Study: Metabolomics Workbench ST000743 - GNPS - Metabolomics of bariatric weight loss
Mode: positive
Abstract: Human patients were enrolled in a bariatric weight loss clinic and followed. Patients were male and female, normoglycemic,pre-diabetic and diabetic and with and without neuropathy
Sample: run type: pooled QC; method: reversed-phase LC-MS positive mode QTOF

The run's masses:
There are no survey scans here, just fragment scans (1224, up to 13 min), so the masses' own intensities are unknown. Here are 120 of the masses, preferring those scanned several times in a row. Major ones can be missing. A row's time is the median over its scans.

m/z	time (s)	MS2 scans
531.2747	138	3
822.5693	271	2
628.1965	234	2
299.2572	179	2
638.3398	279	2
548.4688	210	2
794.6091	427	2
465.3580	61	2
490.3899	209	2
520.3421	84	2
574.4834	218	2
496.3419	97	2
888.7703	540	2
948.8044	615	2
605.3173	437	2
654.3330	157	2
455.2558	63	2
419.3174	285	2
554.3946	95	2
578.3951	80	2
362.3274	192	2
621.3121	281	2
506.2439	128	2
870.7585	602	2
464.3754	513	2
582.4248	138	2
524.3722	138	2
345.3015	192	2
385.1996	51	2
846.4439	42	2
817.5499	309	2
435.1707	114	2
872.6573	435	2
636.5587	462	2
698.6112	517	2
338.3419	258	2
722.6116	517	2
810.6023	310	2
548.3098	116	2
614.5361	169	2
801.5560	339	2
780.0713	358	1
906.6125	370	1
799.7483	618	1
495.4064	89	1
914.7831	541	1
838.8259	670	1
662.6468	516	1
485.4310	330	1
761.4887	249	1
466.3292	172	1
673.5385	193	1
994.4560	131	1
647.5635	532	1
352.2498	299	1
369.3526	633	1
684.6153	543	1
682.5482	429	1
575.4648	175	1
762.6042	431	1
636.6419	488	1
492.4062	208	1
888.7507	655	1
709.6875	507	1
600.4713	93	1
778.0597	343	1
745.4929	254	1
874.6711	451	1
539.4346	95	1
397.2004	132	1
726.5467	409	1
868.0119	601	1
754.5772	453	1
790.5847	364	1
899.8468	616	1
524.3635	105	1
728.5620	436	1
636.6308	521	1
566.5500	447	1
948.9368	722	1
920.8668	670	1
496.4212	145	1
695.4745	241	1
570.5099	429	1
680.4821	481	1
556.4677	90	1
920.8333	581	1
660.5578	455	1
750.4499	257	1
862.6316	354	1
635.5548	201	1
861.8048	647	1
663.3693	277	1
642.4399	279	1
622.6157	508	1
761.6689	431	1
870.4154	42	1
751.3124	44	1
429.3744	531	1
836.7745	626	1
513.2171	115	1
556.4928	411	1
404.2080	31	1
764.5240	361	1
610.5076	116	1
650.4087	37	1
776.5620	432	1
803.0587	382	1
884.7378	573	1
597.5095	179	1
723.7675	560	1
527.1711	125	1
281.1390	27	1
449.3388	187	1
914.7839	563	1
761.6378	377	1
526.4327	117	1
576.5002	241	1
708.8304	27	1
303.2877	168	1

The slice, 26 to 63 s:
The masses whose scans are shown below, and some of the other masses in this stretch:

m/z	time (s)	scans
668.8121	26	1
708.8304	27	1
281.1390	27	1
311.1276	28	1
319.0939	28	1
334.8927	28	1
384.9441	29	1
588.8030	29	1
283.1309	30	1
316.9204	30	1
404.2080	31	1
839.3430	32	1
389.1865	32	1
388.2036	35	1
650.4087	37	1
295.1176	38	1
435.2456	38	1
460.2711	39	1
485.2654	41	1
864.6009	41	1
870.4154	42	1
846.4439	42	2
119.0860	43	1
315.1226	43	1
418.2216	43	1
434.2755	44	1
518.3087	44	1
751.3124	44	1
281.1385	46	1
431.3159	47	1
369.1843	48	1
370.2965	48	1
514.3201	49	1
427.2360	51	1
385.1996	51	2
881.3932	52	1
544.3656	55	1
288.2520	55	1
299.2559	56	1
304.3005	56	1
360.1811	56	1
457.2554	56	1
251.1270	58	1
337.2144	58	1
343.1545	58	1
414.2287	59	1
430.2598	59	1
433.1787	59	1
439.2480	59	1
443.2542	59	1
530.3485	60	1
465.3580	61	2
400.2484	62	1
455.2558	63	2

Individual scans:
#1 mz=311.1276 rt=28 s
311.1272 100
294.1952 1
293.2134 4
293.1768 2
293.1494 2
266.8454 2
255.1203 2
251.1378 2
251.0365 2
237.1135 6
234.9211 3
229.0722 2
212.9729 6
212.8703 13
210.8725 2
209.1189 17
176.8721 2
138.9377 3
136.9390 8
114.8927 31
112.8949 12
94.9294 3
Tentative composition C19H19O4+. The call may need more than this one scan.

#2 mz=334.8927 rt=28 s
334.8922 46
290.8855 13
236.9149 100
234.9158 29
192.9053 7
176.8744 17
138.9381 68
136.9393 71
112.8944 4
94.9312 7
Likely inorganic or metal-containing ion.

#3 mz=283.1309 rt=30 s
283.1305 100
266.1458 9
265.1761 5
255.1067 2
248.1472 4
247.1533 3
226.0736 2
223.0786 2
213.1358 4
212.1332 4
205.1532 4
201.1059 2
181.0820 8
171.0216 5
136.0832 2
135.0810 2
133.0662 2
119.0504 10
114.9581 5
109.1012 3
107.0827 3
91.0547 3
Mass differences fit HCl to 247.1533. Small ions: 135.0810 C9H11O+, 109.1012 C8H13+, 91.0547 C7H7+. Commonly read as 91.0547 (benzyl or tropylium), though other structures fit.

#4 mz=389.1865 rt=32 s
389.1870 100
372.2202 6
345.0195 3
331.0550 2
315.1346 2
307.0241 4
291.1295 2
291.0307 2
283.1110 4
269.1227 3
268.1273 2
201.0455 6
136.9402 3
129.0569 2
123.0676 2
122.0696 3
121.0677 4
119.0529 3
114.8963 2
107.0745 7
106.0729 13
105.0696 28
Small ions: 105.0696 C8H9+.

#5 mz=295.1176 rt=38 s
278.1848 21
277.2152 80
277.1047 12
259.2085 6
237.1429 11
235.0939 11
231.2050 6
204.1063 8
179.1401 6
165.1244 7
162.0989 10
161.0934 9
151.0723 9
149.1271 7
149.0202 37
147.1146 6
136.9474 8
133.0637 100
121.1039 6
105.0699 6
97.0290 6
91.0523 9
Mass differences fit H2O to 277.1047, C2H4O2 to 235.0939, C6H10O5 to 133.0637. Small ions: 105.0699 C8H9+, 97.0290 C5H5O2+.

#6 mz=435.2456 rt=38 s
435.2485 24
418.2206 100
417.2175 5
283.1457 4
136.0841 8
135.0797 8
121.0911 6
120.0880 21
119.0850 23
Formula candidates: C18H35N4O8+, score 0.34. Small ions: 119.0850 C9H11+.

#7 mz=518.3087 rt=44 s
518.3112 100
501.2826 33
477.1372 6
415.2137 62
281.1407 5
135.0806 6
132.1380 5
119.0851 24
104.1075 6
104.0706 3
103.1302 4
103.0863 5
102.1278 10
Formula candidates: C27H45NNaO7+, score 0.11. Small ions: 135.0806 C9H11O+, 132.1380 C7H18NO+, 119.0851 C9H11+, 104.1075 C5H14NO+, 103.0863 C4H11N2O+, 102.1278 C6H16N+.

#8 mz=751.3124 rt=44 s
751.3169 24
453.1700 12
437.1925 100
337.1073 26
Formula candidates: C40H51N2O8S2+, score 0.18.

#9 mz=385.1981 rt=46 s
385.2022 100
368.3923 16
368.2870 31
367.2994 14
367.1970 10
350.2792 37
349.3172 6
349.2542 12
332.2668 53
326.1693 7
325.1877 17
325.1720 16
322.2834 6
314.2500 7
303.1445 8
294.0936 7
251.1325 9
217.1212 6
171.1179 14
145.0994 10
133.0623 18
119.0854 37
Small ions: 119.0854 C9H11+.

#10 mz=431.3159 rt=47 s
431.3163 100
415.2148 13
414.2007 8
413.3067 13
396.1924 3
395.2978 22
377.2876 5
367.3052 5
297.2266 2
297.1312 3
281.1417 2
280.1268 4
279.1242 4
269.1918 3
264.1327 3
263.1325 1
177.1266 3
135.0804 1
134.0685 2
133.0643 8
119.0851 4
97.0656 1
Small ions: 119.0851 C9H11+, 97.0656 C6H9O+.

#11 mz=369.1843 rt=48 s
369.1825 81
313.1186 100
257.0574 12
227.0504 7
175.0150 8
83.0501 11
Tentative composition C21H25N2O4+. This scan alone may not settle the call.
Assigned peaks:
  83.0501 = C5H7O+
  313.1186 = C17H17N2O4+ loss of C4H8
  369.1825 = C21H25N2O4+ (precursor)

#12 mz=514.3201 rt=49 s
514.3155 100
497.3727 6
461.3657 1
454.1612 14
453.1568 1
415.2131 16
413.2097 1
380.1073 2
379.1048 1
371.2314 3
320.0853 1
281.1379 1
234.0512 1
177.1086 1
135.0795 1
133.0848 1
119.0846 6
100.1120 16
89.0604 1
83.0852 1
Small ions: 119.0846 C9H11+, 100.1120 C6H14N+, 83.0852 C6H11+.

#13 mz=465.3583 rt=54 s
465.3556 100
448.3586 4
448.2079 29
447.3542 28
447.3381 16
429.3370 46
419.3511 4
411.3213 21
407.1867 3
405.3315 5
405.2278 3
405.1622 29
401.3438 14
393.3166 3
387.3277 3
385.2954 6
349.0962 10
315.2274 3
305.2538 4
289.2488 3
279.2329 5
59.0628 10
Ion formula C28H49O5+; adduct and structure open. This scan alone may not settle the call.

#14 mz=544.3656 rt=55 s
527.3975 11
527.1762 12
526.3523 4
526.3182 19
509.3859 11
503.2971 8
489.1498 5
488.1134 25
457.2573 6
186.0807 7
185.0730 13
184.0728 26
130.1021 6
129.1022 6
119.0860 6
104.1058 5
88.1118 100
Small ions: 119.0860 C9H11+, 88.1118 C5H14N+.

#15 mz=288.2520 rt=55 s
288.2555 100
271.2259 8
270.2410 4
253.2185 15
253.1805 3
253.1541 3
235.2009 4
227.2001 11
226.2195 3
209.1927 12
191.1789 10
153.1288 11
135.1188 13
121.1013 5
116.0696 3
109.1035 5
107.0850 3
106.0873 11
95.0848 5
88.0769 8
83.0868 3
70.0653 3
Mass differences fit H2O to 270.2410. Small ions: 116.0696 C5H10NO2+, 70.0653 C4H8N+. Commonly read as 70.0653 (proline immonium), though other structures fit.

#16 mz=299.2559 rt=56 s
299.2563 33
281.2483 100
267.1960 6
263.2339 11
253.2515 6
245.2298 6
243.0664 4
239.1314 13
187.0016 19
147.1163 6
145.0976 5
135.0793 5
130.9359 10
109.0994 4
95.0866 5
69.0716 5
Mass differences fit 2 H2O to 263.2339.

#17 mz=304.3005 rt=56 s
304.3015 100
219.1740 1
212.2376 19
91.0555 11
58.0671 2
Ion formula C21H38N+; adduct and structure open. Likely class: Benzene and substituted derivatives. This scan alone may not settle the call.
Assigned peaks:
  212.2376 = C14H30N+ loss of C7H8
  304.3015 = C21H38N+ (precursor)

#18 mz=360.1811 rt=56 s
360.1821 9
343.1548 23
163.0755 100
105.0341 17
[M+NH4]+ of C20H22O5; a weak lead is Di(propylene glycol) dibenzoate, CC(COCC(C)OC(=O)c1ccccc1)OC(=O)c1ccccc1 or something close to it.
Chance of each structure for C20H22O5 [M+NH4]+:
  40% Di(propylene glycol) dibenzoate, CC(COCC(C)OC(=O)c1ccccc1)OC(=O)c1ccccc1
  8% 3-(3-benzoyloxypropoxy)propyl benzoate, O=C(OCCCOCCCOC(=O)c1ccccc1)c1ccccc1
  4% 2-(2-benzoyloxypropoxy)propyl benzoate, CC(COC(=O)c1ccccc1)OCC(C)OC(=O)c1ccccc1
  3% 2-(1-benzoyloxypropan-2-yloxy)propyl benzoate, CC(COC(=O)c1ccccc1)OC(C)COC(=O)c1ccccc1
  45% not listed
Assigned peaks:
  105.0341 = C7H5O+
  163.0755 = C10H11O2+ loss of C10H15NO3
  343.1548 = C20H23O5+ loss of NH3
  360.1821 = C20H26NO5+ (precursor)

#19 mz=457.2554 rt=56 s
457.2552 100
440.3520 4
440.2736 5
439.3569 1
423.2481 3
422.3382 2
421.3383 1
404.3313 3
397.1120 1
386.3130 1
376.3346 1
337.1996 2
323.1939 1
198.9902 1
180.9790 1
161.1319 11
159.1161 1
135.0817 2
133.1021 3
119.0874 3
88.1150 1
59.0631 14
Small ions: 161.1319 C12H17+, 159.1161 C12H15+, 133.1021 C10H13+.

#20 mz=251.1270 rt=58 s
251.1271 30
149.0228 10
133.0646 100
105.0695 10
Ion C14H19O4+, likely [M+H]+ of C14H18O4; structure open.
Assigned peaks:
  105.0695 = C8H9+ loss of C6H10O4
  133.0646 = C9H9O+ loss of C5H10O3
  149.0228 = C8H5O3+ loss of C6H14O
  251.1271 = C14H19O4+ (precursor)

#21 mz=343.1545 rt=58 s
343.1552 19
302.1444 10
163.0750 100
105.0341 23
Comes out with scan 18, and together they fit one molecule, C20H22O5, as [M+NH4]+ there and [M+H]+ here. Tentatively Di(propylene glycol) dibenzoate, CC(COCC(C)OC(=O)c1ccccc1)OC(=O)c1ccccc1 (C20H22O5, [M+H]+).
Chance of each structure for C20H22O5 [M+H]+:
  69% Di(propylene glycol) dibenzoate, CC(COCC(C)OC(=O)c1ccccc1)OC(=O)c1ccccc1
  9% 2-(2-benzoyloxypropoxy)propyl benzoate, CC(COC(=O)c1ccccc1)OCC(C)OC(=O)c1ccccc1
  8% 3-(3-benzoyloxypropoxy)propyl benzoate, O=C(OCCCOCCCOC(=O)c1ccccc1)c1ccccc1
  8% 2-(1-benzoyloxypropan-2-yloxy)propyl benzoate, CC(COC(=O)c1ccccc1)OC(C)COC(=O)c1ccccc1
  6% not listed
Assigned peaks:
  105.0341 = C7H5O+
  163.0750 = C10H11O2+ loss of C10H12O3
  343.1552 = C20H23O5+ (precursor)

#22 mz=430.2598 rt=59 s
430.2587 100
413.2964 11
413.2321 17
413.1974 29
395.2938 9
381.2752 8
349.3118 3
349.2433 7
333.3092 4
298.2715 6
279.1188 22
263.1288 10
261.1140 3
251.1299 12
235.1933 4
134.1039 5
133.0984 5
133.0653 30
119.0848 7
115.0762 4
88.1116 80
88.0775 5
Mass differences fit NH3 to 413.2321. Small ions: 119.0848 C9H11+, 115.0762 C6H11O2+, 88.1116 C5H14N+.

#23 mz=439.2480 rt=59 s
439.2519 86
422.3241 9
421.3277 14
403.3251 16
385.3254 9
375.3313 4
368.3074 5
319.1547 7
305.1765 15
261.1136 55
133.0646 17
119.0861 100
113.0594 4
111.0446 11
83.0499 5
Tentative composition C27H35O5+.
Assigned peaks:
  83.0499 = C5H7O+
  111.0446 = C6H7O2+
  113.0594 = C6H9O2+
  119.0861 = C9H11+
  133.0646 = C9H9O+
  261.1136 = C15H17O4+ loss of C12H18O
  319.1547 = C18H23O5+ loss of C9H12
  439.2519 = C27H35O5+ (precursor)

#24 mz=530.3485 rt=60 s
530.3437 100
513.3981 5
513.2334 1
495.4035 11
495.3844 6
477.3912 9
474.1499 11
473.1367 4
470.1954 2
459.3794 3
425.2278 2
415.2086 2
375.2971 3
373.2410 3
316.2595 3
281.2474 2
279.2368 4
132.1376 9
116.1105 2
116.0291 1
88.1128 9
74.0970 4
Small ions: 132.1376 C7H18NO+, 88.1128 C5H14N+, 74.0970 C4H12N+.

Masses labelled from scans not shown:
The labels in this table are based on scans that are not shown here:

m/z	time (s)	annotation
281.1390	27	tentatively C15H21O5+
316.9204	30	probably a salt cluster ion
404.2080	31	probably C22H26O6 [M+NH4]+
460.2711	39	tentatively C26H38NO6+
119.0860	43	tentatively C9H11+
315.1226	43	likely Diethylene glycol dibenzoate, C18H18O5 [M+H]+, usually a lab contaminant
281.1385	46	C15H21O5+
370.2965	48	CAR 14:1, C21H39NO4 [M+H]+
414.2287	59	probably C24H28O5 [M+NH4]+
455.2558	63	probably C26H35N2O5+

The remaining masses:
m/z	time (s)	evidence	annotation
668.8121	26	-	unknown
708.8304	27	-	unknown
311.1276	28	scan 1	tentatively C19H19O4+
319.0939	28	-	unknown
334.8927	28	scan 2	probably an inorganic or metal-containing ion
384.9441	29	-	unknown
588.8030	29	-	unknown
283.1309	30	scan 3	unknown
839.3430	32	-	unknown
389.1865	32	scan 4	unknown
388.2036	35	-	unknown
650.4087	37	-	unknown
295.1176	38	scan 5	unknown
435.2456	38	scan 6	unknown
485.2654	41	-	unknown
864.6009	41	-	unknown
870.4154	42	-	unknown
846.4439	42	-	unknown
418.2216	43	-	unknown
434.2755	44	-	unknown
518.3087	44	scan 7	unknown
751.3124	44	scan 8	unknown
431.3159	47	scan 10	unknown
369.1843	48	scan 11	tentatively C21H25N2O4+
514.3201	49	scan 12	unknown
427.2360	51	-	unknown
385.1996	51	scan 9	unknown
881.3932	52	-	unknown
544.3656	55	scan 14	unknown
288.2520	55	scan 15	unknown
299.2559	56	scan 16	unknown
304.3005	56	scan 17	probably C21H38N+
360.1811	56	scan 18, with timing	probably [M+NH4]+ of the molecule that gives 343.1545 (tentatively Di(propylene glycol) dibenzoate), usually a lab contaminant
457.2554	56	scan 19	unknown
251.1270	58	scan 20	probably C14H18O4 [M+H]+
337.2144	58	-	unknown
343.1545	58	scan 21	tentatively Di(propylene glycol) dibenzoate, C20H22O5 [M+H]+, usually a lab contaminant
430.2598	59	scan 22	unknown
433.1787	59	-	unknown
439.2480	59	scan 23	tentatively C27H35O5+
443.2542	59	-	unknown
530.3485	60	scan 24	unknown
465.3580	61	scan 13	probably C28H49O5+
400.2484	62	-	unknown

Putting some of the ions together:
- At 58 s, 2 masses probably come from one molecule, tentatively Di(propylene glycol) dibenzoate (C20H22O5), usually a lab contaminant: 343.1545 [M+H]+ and 360.1811 [M+NH4]+.